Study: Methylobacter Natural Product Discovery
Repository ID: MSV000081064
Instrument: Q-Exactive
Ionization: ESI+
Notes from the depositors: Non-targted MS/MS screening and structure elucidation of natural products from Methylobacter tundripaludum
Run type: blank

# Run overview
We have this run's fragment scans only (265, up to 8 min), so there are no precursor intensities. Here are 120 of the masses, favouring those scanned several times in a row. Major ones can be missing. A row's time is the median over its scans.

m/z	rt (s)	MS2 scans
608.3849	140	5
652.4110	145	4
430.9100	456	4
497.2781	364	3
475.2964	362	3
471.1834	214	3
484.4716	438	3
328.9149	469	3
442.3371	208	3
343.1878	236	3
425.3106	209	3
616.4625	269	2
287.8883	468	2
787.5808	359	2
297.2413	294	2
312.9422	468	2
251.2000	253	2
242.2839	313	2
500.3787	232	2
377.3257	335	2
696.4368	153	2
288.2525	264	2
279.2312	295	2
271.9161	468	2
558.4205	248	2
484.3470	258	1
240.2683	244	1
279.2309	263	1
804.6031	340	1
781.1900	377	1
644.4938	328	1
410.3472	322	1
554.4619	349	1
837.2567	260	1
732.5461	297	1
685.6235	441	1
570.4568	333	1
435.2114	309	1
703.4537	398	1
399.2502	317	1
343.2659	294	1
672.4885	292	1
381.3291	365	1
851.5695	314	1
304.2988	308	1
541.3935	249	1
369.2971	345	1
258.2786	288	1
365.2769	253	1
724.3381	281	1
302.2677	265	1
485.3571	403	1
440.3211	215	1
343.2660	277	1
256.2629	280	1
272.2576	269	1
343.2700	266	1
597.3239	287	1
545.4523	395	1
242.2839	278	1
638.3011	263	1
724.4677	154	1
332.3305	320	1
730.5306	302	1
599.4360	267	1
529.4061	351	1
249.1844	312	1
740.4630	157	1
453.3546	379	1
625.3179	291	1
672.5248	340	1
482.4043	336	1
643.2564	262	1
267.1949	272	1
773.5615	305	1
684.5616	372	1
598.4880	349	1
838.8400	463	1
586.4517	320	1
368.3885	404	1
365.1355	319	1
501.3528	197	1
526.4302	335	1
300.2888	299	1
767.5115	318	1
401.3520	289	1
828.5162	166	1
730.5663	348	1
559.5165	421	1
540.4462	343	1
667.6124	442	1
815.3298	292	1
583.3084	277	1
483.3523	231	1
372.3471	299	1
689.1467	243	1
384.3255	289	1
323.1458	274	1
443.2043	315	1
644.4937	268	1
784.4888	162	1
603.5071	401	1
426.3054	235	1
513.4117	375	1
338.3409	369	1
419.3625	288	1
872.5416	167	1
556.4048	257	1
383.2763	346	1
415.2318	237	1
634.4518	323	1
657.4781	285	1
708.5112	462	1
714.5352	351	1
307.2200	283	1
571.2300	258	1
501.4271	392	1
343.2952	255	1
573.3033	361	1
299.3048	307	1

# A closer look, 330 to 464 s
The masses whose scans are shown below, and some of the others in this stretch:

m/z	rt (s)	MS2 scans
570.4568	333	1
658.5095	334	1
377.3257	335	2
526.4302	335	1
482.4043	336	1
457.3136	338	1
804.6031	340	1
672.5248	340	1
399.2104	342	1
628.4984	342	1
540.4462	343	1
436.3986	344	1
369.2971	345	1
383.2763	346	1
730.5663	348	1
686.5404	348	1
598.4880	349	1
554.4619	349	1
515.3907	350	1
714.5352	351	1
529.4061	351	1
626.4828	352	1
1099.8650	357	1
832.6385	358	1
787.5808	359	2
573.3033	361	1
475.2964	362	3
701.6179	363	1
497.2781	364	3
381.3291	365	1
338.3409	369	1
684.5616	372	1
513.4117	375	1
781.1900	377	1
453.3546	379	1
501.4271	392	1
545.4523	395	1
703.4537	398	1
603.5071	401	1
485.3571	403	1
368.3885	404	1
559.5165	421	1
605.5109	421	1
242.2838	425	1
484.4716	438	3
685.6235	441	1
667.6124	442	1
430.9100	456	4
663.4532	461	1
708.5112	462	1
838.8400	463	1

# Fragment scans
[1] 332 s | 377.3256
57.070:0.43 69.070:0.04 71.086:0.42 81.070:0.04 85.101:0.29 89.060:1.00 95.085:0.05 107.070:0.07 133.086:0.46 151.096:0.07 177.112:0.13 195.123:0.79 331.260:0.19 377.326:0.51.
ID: Tentatively 2-[2-[2-(2-tridecoxyethoxy)ethoxy]ethoxy]ethanol, CCCCCCCCCCCCCOCCOCCOCCOCCO or a related isomer (C21H44O5, [M+H]+). Likely class: Organooxygen compounds.
Peaks: 57.070 C4H9+; 69.070 C5H9+; 71.086 C5H11+; 85.101 C6H13+; 95.085 C7H11+; 107.070 C4H11O3+; 151.096 C6H15O4+; 195.123 C8H19O5+; 377.326 precursor

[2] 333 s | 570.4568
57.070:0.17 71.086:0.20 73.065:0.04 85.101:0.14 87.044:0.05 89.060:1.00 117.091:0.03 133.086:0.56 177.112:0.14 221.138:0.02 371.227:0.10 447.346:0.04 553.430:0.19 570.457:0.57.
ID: Level 3: related to the [M+NH4]+ ion of Polidocanol, CCCCCCCCCCCCOCCOCCOCCOCCOCCOCCOCCOCCOCCO, with -CH2O (-30.0106 Da). So [M+NH4]+ of C29H60O9. Treat the relationship as a lead only.
Peaks: 57.070 C4H9+; 71.086 C5H11+; 73.065 C4H9O+; 85.101 C6H13+; 87.044 C4H7O2+; 89.060 C4H9O2+; 117.091 C6H13O2+; 133.086 C6H13O3+; 177.112 C8H17O4+; 221.138 C10H21O5+; 553.430 C29H61O9+ (loss of NH3); 570.457 precursor

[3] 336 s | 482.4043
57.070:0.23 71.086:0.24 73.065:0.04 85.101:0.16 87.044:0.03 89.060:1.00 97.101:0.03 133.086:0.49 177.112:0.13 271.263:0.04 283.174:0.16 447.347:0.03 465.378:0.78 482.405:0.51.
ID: Precursor loses NH3 to 465.378. By mass alone: 133.086 C6H13O3+, 89.060 C4H9O2+, 85.101 C6H13+, 71.086 C5H11+, 57.070 C4H9+. Formula: undetermined. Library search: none.

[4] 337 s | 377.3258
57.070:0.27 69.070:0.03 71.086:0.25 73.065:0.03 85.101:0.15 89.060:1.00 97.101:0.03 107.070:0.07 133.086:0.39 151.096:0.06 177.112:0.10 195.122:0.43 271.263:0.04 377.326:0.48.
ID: Tentatively 2-[2-[2-(2-tridecoxyethoxy)ethoxy]ethoxy]ethanol, CCCCCCCCCCCCCOCCOCCOCCOCCO or a related isomer (C21H44O5, [M+H]+). Likely class: Organooxygen compounds.
Peaks: 57.070 C4H9+; 71.086 C5H11+; 85.101 C6H13+; 107.070 C4H11O3+; 151.096 C6H15O4+; 195.122 C8H19O5+; 377.326 precursor

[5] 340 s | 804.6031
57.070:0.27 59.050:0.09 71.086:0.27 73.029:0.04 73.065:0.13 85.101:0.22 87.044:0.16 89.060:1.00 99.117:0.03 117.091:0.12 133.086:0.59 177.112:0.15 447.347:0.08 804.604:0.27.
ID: Tentatively CCCCCCCCCCCCCCOCCOCCOCCOCCOCCOCCOCCOCCOCCOCCOCCOCCOCCO or a related isomer (C40H82O14, [M+NH4]+). Likely class: Organooxygen compounds.
Peaks: 57.070 C4H9+; 59.050 C3H7O+; 71.086 C5H11+; 73.065 C4H9O+; 85.101 C6H13+; 87.044 C4H7O2+; 89.060 C4H9O2+; 117.091 C6H13O2+; 133.086 C6H13O3+; 177.112 C8H17O4+; 804.604 precursor

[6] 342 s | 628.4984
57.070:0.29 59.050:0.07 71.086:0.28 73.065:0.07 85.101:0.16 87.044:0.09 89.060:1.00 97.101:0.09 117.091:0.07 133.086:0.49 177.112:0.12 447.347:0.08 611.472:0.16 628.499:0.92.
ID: The ion is C32H70NO10+. Likely class: Organooxygen compounds.
Peaks: 57.070 C4H9+; 59.050 C3H7O+; 71.086 C5H11+; 73.065 C4H9O+; 85.101 C6H13+; 87.044 C4H7O2+; 89.060 C4H9O2+; 97.101 C7H13+; 117.091 C6H13O2+; 133.086 C6H13O3+; 177.112 C8H17O4+; 611.472 C32H67O10+ (loss of NH3); 628.499 precursor

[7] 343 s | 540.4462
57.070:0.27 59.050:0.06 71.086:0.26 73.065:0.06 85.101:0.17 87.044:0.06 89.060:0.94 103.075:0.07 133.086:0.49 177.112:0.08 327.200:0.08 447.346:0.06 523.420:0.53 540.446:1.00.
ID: Tentatively CCCCCCCCCCCCCCOCCOCCOCCOCCOCCOCCOCCO or a related isomer (C28H58O8, [M+NH4]+). Likely class: Organooxygen compounds.
Peaks: 57.070 C4H9+; 59.050 C3H7O+; 71.086 C5H11+; 73.065 C4H9O+; 85.101 C6H13+; 87.044 C4H7O2+; 103.075 C5H11O2+; 327.200 C14H31O8+; 523.420 C28H59O8+ (loss of NH3); 540.446 precursor

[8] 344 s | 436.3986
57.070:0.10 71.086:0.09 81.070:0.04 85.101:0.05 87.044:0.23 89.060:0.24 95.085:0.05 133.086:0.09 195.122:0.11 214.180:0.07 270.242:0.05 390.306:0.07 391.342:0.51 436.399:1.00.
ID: Tentative composition C24H54NO5+.
Peaks: 57.070 C4H9+; 71.086 C5H11+; 81.070 C6H9+; 85.101 C6H13+; 87.044 C4H7O2+; 95.085 C7H11+; 195.122 C8H19O5+; 214.180 C12H24NO2+; 391.342 C22H47O5+ (loss of C2H7N); 436.399 precursor
Chance of each structure for C24H50O5 [M+NH4]+: 2-[2-[2-(2-hexadecoxyethoxy)ethoxy]ethoxy]ethanol, CCCCCCCCCCCCCCCCOCCOCCOCCOCCO (39%); 2-[2-[2-(2-hexadecan-6-yloxyethoxy)ethoxy]ethoxy]ethanol, CCCCCCCCCCC(CCCCC)OCCOCCOCCOCCO (4%); other (57%)

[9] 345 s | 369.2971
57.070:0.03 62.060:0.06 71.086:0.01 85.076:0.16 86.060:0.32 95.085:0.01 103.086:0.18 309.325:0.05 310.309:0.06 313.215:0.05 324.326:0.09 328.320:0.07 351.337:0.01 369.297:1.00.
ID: By mass alone: 103.086 C4H11N2O+, 86.060 C4H8NO+, 85.076 C4H9N2+, 62.060 C2H8NO+, 57.070 C4H9+. Formula: undetermined. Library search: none.

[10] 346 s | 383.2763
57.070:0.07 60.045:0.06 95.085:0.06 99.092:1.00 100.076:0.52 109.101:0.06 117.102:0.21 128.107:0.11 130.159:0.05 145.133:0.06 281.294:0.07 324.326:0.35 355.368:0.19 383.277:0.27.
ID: By mass alone: 145.133 C7H17N2O+, 130.159 C8H20N+, 128.107 C7H14NO+, 117.102 C5H13N2O+, 109.101 C8H13+, 100.076 C5H10NO+, 99.092 C5H11N2+, 95.085 C7H11+, 60.045 C2H6NO+, 57.070 C4H9+. Formula: undetermined. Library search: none.

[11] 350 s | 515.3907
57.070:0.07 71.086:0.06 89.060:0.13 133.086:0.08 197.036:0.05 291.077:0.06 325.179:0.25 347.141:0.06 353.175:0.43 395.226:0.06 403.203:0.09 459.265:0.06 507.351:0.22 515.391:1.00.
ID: The ion is C27H56NaO7+. Another ion of the same compound would help confirm this.

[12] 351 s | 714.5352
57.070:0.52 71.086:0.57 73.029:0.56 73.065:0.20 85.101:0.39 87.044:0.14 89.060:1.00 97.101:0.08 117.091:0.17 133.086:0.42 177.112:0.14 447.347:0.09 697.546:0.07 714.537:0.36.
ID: Likely formula C36H72O12 ([M+NH4]+, ion C36H76NO12+).
Peaks: 57.070 C4H9+; 71.086 C5H11+; 73.029 C3H5O2+; 73.065 C4H9O+; 85.101 C6H13+; 87.044 C4H7O2+; 89.060 C4H9O2+; 97.101 C7H13+; 117.091 C6H13O2+; 133.086 C6H13O3+; 177.112 C8H17O4+; 714.537 precursor

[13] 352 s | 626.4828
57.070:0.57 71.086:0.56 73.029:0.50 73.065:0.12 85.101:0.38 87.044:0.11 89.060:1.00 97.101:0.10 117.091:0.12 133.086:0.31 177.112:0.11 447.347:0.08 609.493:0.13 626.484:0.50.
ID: Tentative composition C32H68NO10+.
Peaks: 57.070 C4H9+; 71.086 C5H11+; 73.029 C3H5O2+; 73.065 C4H9O+; 85.101 C6H13+; 87.044 C4H7O2+; 89.060 C4H9O2+; 97.101 C7H13+; 117.091 C6H13O2+; 133.086 C6H13O3+; 177.112 C8H17O4+; 626.484 precursor
Chance of each structure for C32H64O10 [M+NH4]+: CCCCCCCCCCCCCCCC(=O)OCCOCCOCCOCCOCCOCCOCCOCCO (7%); CCCCCCCCCCCCCOCCOCCOCCOCCOCCOCCOCCOCCC(=O)OCC (5%); other (88%)

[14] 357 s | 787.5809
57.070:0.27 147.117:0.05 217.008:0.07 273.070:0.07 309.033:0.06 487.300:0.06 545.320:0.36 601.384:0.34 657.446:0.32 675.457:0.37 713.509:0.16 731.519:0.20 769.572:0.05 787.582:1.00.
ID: Precursor loses H2O to 769.572, C4H8 to 731.519. By mass alone: 147.117 C11H15+, 57.070 C4H9+. Formula: undetermined. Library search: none.

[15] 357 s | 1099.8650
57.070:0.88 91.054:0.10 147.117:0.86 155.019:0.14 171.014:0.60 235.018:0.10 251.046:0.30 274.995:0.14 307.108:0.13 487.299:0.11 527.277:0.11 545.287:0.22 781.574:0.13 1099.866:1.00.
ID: By mass alone: 147.117 C11H15+, 91.054 C7H7+, 57.070 C4H9+. Formula: undetermined. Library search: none.

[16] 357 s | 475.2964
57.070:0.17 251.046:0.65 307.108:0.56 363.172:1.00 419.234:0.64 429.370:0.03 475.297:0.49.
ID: Tentatively bis(2,4-ditert-butylphenyl) hydrogen phosphate, CC(C)(C)c1ccc(OP(=O)(O)Oc2ccc(C(C)(C)C)cc2C(C)(C)C)c(C(C)(C)C)c1 (C28H43O4P, [M+H]+). Likely class: Organic phosphoric acids and derivatives.
Peaks: 57.070 C4H9+; 251.046 C12H12O4P+; 307.108 C16H20O4P+; 363.172 C20H28O4P+; 419.234 C24H36O4P+ (loss of C4H8); 475.297 precursor
Chance of each structure for C28H43O4P [M+H]+: bis(2,4-ditert-butylphenyl) hydrogen phosphate, CC(C)(C)c1ccc(OP(=O)(O)Oc2ccc(C(C)(C)C)cc2C(C)(C)C)c(C(C)(C)C)c1 (59%); other (41%)

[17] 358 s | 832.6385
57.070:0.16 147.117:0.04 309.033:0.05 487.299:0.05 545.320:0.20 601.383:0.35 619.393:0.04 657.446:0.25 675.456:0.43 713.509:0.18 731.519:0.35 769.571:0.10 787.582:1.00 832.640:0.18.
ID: Precursor loses C2H7N to 787.582. By mass alone: 57.070 C4H9+. Formula: undetermined. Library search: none.

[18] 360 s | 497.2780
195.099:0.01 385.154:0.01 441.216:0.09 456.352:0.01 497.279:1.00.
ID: Elutes with scan 16, and together they fit one molecule, C28H43O4P, as [M+H]+ there and [M+Na]+ here. Tentatively bis(2,4-ditert-butylphenyl) hydrogen phosphate, CC(C)(C)c1ccc(OP(=O)(O)Oc2ccc(C(C)(C)C)cc2C(C)(C)C)c(C(C)(C)C)c1 (C28H43O4P, [M+Na]+). Another ion of the same compound would help confirm this.
Peaks: 385.154 C20H27NaO4P+; 441.216 C24H35NaO4P+ (loss of C4H8); 497.279 precursor

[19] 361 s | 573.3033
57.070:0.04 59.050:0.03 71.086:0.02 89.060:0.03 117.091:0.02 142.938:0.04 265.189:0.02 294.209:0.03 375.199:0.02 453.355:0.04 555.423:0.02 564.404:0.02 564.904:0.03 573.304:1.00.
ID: By mass alone: 117.091 C6H13O2+, 89.060 C4H9O2+, 71.086 C5H11+, 59.050 C3H7O+, 57.070 C4H9+. Formula: undetermined. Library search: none.

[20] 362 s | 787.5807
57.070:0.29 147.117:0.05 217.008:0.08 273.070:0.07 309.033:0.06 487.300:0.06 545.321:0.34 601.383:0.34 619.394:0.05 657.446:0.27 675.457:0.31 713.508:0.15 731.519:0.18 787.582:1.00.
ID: Precursor loses C4H8 to 731.519. By mass alone: 147.117 C11H15+, 57.070 C4H9+. Formula: undetermined. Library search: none.

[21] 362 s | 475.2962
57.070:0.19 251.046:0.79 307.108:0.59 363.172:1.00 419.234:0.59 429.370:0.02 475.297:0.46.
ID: Tentatively bis(2,4-ditert-butylphenyl) hydrogen phosphate, CC(C)(C)c1ccc(OP(=O)(O)Oc2ccc(C(C)(C)C)cc2C(C)(C)C)c(C(C)(C)C)c1 (C28H43O4P, [M+H]+). Likely class: Organic phosphoric acids and derivatives.
Peaks: 57.070 C4H9+; 251.046 C12H12O4P+; 307.108 C16H20O4P+; 363.172 C20H28O4P+; 419.234 C24H36O4P+ (loss of C4H8); 475.297 precursor
Chance of each structure for C28H43O4P [M+H]+: bis(2,4-ditert-butylphenyl) hydrogen phosphate, CC(C)(C)c1ccc(OP(=O)(O)Oc2ccc(C(C)(C)C)cc2C(C)(C)C)c(C(C)(C)C)c1 (59%); other (41%)

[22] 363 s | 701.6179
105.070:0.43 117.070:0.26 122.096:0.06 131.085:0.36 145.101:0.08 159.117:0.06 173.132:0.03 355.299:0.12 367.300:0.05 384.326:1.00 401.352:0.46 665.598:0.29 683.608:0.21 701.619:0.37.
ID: Tentatively CCCCCCC(O)CCCCCCCCCCC(=O)NCc1cccc(CNC(=O)CCCCCCCCCCC(O)CCCCCC)c1 or a related isomer (C44H80N2O4, [M+H]+).
Peaks: 105.070 C8H9+; 117.070 C9H9+; 122.096 C8H12N+; 131.085 C10H11+; 145.101 C11H13+; 159.117 C12H15+; 355.299 C25H39O+; 367.300 C26H39O+; 384.326 C26H42NO+; 401.352 C26H45N2O+; 665.598 C44H77N2O2+ (loss of 2 H2O); 683.608 C44H79N2O3+ (loss of H2O); 701.619 precursor

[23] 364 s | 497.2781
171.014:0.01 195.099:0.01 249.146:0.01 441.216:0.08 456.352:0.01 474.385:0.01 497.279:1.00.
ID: Elutes with scan 16, and together they fit one molecule, C28H43O4P, as [M+H]+ there and [M+Na]+ here. Tentatively bis(2,4-ditert-butylphenyl) hydrogen phosphate, CC(C)(C)c1ccc(OP(=O)(O)Oc2ccc(C(C)(C)C)cc2C(C)(C)C)c(C(C)(C)C)c1 (C28H43O4P, [M+Na]+). Likely class: Organic phosphoric acids and derivatives. Another ion of the same compound would help confirm this.
Peaks: 441.216 C24H35NaO4P+ (loss of C4H8); 497.279 precursor

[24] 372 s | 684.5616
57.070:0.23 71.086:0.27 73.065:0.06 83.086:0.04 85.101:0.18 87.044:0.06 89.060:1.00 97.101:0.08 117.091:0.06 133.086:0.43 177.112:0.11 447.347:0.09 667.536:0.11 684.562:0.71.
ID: Tentatively CCCCCCCCCCCCCCCCCCOCCOCCOCCOCCOCCOCCOCCOCCOCCO or a related isomer (C36H74O10, [M+NH4]+). Likely class: Organooxygen compounds.
Peaks: 57.070 C4H9+; 71.086 C5H11+; 73.065 C4H9O+; 83.086 C6H11+; 85.101 C6H13+; 87.044 C4H7O2+; 97.101 C7H13+; 117.091 C6H13O2+; 667.536 C36H75O10+ (loss of NH3); 684.562 precursor

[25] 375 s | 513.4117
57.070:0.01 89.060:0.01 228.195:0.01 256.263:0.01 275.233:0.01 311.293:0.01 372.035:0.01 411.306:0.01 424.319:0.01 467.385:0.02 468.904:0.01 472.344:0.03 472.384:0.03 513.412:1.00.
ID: By mass alone: 89.060 C4H9O2+, 57.070 C4H9+. Formula: undetermined. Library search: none.

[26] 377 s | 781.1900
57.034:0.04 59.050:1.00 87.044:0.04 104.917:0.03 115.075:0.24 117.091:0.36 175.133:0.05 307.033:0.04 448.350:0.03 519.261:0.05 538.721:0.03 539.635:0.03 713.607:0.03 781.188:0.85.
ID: By mass alone: 117.091 C6H13O2+, 115.075 C6H11O2+, 59.050 C3H7O+. Formula: undetermined. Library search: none.

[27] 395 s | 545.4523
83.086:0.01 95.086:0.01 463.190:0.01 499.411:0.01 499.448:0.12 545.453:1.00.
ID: Precursor loses CH2O2 to 499.448. Candidate ion formulas, none certain: C30H61N2O6+, score 0.87. Top candidate: [M+H]+ of C30H60N2O6. If C30H61N2O6+: fragment formulas: 499.448 C29H59N2O4+, 499.411 C28H55N2O5+, 95.086 C7H11+, 83.086 C6H11+. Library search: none.

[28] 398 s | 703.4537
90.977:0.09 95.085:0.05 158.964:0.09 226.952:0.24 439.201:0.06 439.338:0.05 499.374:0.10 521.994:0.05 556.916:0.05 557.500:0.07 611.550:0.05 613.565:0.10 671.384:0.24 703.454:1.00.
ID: By mass alone: 95.085 C7H11+. Formula: undetermined. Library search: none.

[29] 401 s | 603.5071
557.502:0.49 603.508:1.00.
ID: Reads as inorganic or metal-containing ion.

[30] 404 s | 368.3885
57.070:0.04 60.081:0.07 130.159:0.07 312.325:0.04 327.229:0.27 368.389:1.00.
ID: Tentative composition C24H50NO+.

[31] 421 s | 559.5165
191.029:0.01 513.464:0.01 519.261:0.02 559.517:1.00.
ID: The ion is C34H68N2NaO2+. Another ion of the same compound would help confirm this.

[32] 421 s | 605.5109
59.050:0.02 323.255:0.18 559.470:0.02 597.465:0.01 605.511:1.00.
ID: Tentative composition C36H70NaO5+. Likely class: Fatty Acyls.
Peaks: 59.050 C3H7O+; 323.255 C18H36NaO3+; 559.470 C34H64NaO4+ (loss of C2H6O); 605.511 precursor

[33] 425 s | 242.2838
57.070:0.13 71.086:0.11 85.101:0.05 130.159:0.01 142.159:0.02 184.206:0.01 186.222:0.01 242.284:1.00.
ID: The ion is C16H36N+. Likely class: Organonitrogen compounds.
Peaks: 57.070 C4H9+; 71.086 C5H11+; 85.101 C6H13+; 142.159 C9H20N+; 184.206 C12H26N+ (loss of C4H10); 186.222 C12H28N+ (loss of C4H8); 242.284 precursor

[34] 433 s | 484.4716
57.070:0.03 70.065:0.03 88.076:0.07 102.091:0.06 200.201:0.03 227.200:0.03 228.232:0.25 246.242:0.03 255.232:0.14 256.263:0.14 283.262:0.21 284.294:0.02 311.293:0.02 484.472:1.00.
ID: Tentative composition C30H62NO3+.
Peaks: 57.070 C4H9+; 70.065 C4H8N+; 88.076 C4H10NO+; 102.091 C5H12NO+; 200.201 C12H26NO+; 227.200 C14H27O2+; 228.232 C14H30NO+; 246.242 C14H32NO2+; 255.232 C16H31O2+; 256.263 C16H34NO+; 283.262 C18H35O2+; 284.294 C18H38NO+; 311.293 C20H39O2+; 484.472 precursor

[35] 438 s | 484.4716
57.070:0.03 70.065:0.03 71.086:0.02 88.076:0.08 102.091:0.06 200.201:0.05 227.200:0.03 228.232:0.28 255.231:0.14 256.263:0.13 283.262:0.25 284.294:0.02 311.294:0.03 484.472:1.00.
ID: Tentative composition C30H62NO3+.
Peaks: 57.070 C4H9+; 70.065 C4H8N+; 71.086 C5H11+; 88.076 C4H10NO+; 102.091 C5H12NO+; 200.201 C12H26NO+; 227.200 C14H27O2+; 228.232 C14H30NO+; 255.231 C16H31O2+; 256.263 C16H34NO+; 283.262 C18H35O2+; 284.294 C18H38NO+; 311.294 C20H39O2+; 484.472 precursor

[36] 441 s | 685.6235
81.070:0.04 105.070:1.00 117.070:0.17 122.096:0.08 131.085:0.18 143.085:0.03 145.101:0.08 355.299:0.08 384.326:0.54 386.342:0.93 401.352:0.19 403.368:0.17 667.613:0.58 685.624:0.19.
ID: Likely formula C44H80N2O3 ([M+H]+, ion C44H81N2O3+). Likely class: Fatty Acyls.
Peaks: 105.070 C8H9+; 117.070 C9H9+; 122.096 C8H12N+; 131.085 C10H11+; 145.101 C11H13+; 355.299 C25H39O+; 384.326 C26H42NO+; 386.342 C26H44NO+; 401.352 C26H45N2O+; 403.368 C26H47N2O+; 667.613 C44H79N2O2+ (loss of H2O); 685.624 precursor

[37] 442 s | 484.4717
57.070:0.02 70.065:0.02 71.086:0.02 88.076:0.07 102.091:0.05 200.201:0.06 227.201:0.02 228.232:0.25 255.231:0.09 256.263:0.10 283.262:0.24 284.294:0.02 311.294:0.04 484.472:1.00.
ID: Tentative composition C30H62NO3+.
Peaks: 57.070 C4H9+; 70.065 C4H8N+; 71.086 C5H11+; 88.076 C4H10NO+; 102.091 C5H12NO+; 200.201 C12H26NO+; 227.201 C14H27O2+; 228.232 C14H30NO+; 255.231 C16H31O2+; 256.263 C16H34NO+; 283.262 C18H35O2+; 284.294 C18H38NO+; 311.294 C20H39O2+; 484.472 precursor

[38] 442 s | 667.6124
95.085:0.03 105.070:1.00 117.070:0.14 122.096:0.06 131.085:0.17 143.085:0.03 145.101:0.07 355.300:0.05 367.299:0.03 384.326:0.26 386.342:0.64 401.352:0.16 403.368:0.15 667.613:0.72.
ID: Elutes with scan 36, and the two masses fit one molecule, C44H80N2O3, as [M+H]+ there and [M+H-H2O]+ here. So this ion is probably C44H79N2O2+.
Peaks: 105.070 C8H9+; 117.070 C9H9+; 122.096 C8H12N+; 131.085 C10H11+; 145.101 C11H13+; 355.300 C25H39O+; 384.326 C26H42NO+; 386.342 C26H44NO+; 401.352 C26H45N2O+; 403.368 C26H47N2O+; 667.613 precursor

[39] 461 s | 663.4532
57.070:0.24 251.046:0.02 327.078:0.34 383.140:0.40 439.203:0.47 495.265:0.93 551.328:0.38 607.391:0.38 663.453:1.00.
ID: The ion is C42H64O4P+. Likely class: Organic phosphoric acids and derivatives.
Peaks: 57.070 C4H9+; 327.078 C18H16O4P+; 383.140 C22H24O4P+; 439.203 C26H32O4P+; 495.265 C30H40O4P+; 551.328 C34H48O4P+; 607.391 C38H56O4P+ (loss of C4H8); 663.453 precursor

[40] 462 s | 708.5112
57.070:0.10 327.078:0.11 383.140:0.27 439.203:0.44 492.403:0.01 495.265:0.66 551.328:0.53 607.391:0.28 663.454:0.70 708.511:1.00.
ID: Precursor loses C2H7N to 663.454. By mass alone: 57.070 C4H9+. Formula: undetermined. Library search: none.

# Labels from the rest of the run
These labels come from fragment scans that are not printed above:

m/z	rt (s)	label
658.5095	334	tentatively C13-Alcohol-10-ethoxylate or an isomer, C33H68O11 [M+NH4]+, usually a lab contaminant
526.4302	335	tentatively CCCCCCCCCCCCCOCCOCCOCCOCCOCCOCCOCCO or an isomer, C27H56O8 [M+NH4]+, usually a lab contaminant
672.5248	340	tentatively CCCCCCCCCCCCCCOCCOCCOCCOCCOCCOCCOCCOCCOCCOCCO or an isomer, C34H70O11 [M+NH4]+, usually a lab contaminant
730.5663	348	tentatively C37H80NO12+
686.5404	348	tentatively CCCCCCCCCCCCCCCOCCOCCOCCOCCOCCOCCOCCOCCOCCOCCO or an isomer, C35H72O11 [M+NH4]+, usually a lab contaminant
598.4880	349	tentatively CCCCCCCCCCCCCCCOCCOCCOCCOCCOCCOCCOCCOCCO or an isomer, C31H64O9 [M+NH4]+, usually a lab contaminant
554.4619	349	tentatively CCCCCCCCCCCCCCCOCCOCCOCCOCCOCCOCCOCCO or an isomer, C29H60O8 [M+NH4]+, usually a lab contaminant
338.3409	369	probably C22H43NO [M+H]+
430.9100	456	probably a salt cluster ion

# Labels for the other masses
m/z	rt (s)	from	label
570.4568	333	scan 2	probably C29H60O9 [M+NH4]+
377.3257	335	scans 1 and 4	tentatively 2-[2-[2-(2-tridecoxyethoxy)ethoxy]ethoxy]ethanol or an isomer, C21H44O5 [M+H]+, usually a lab contaminant
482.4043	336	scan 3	unassigned
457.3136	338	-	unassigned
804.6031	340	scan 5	tentatively CCCCCCCCCCCCCCOCCOCCOCCOCCOCCOCCOCCOCCOCCOCCOCCOCCOCCO or an isomer, C40H82O14 [M+NH4]+, usually a lab contaminant
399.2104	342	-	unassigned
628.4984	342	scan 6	C32H70NO10+
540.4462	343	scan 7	tentatively CCCCCCCCCCCCCCOCCOCCOCCOCCOCCOCCOCCO or an isomer, C28H58O8 [M+NH4]+, usually a lab contaminant
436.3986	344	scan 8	tentatively C24H54NO5+
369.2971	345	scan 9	unassigned
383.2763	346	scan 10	unassigned
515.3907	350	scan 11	probably C27H56NaO7+
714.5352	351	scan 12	probably C36H72O12 [M+NH4]+
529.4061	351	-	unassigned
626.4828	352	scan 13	tentatively C32H68NO10+
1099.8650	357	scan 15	unassigned
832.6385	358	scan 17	unassigned
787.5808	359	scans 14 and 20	unassigned
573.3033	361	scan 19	unassigned
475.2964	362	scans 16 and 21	tentatively bis(2,4-ditert-butylphenyl) hydrogen phosphate, C28H43O4P [M+H]+, usually a lab contaminant
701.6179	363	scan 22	tentatively CCCCCCC(O)CCCCCCCCCCC(=O)NCc1cccc(CNC(=O)CCCCCCCCCCC(O)CCCCCC)c1 or an isomer, C44H80N2O4 [M+H]+, usually a lab contaminant
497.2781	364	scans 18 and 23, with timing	probably [M+Na]+ of the molecule that gives 475.2964 (C28H43O4P), usually a lab contaminant
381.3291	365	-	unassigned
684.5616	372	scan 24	tentatively CCCCCCCCCCCCCCCCCCOCCOCCOCCOCCOCCOCCOCCOCCOCCO or an isomer, C36H74O10 [M+NH4]+, usually a lab contaminant
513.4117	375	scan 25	unassigned
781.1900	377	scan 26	unassigned
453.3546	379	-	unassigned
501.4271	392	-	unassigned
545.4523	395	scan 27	unassigned
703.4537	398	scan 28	unassigned
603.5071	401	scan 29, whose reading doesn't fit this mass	unassigned
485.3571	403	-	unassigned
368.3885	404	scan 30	tentatively C24H50NO+
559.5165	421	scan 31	probably C34H68N2NaO2+
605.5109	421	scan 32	tentatively C36H70NaO5+
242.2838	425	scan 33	C16H36N+
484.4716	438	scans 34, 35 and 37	tentatively C30H62NO3+
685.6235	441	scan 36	probably C44H80N2O3 [M+H]+
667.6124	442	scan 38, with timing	probably [M+H-H2O]+ of the molecule that gives 685.6235 (C44H80N2O3)
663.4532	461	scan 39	C42H64O4P+
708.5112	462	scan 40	unassigned
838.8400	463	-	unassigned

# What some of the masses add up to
- At 362 s, 2 masses probably come from one molecule, tentatively bis(2,4-ditert-butylphenyl) hydrogen phosphate (C28H43O4P), usually a lab contaminant: 475.2964 [M+H]+ and 497.2781 [M+Na]+.
- At 441 s, 2 masses probably come from one molecule, C44H80N2O3: 685.6235 [M+H]+ and 667.6124 [M+H-H2O]+.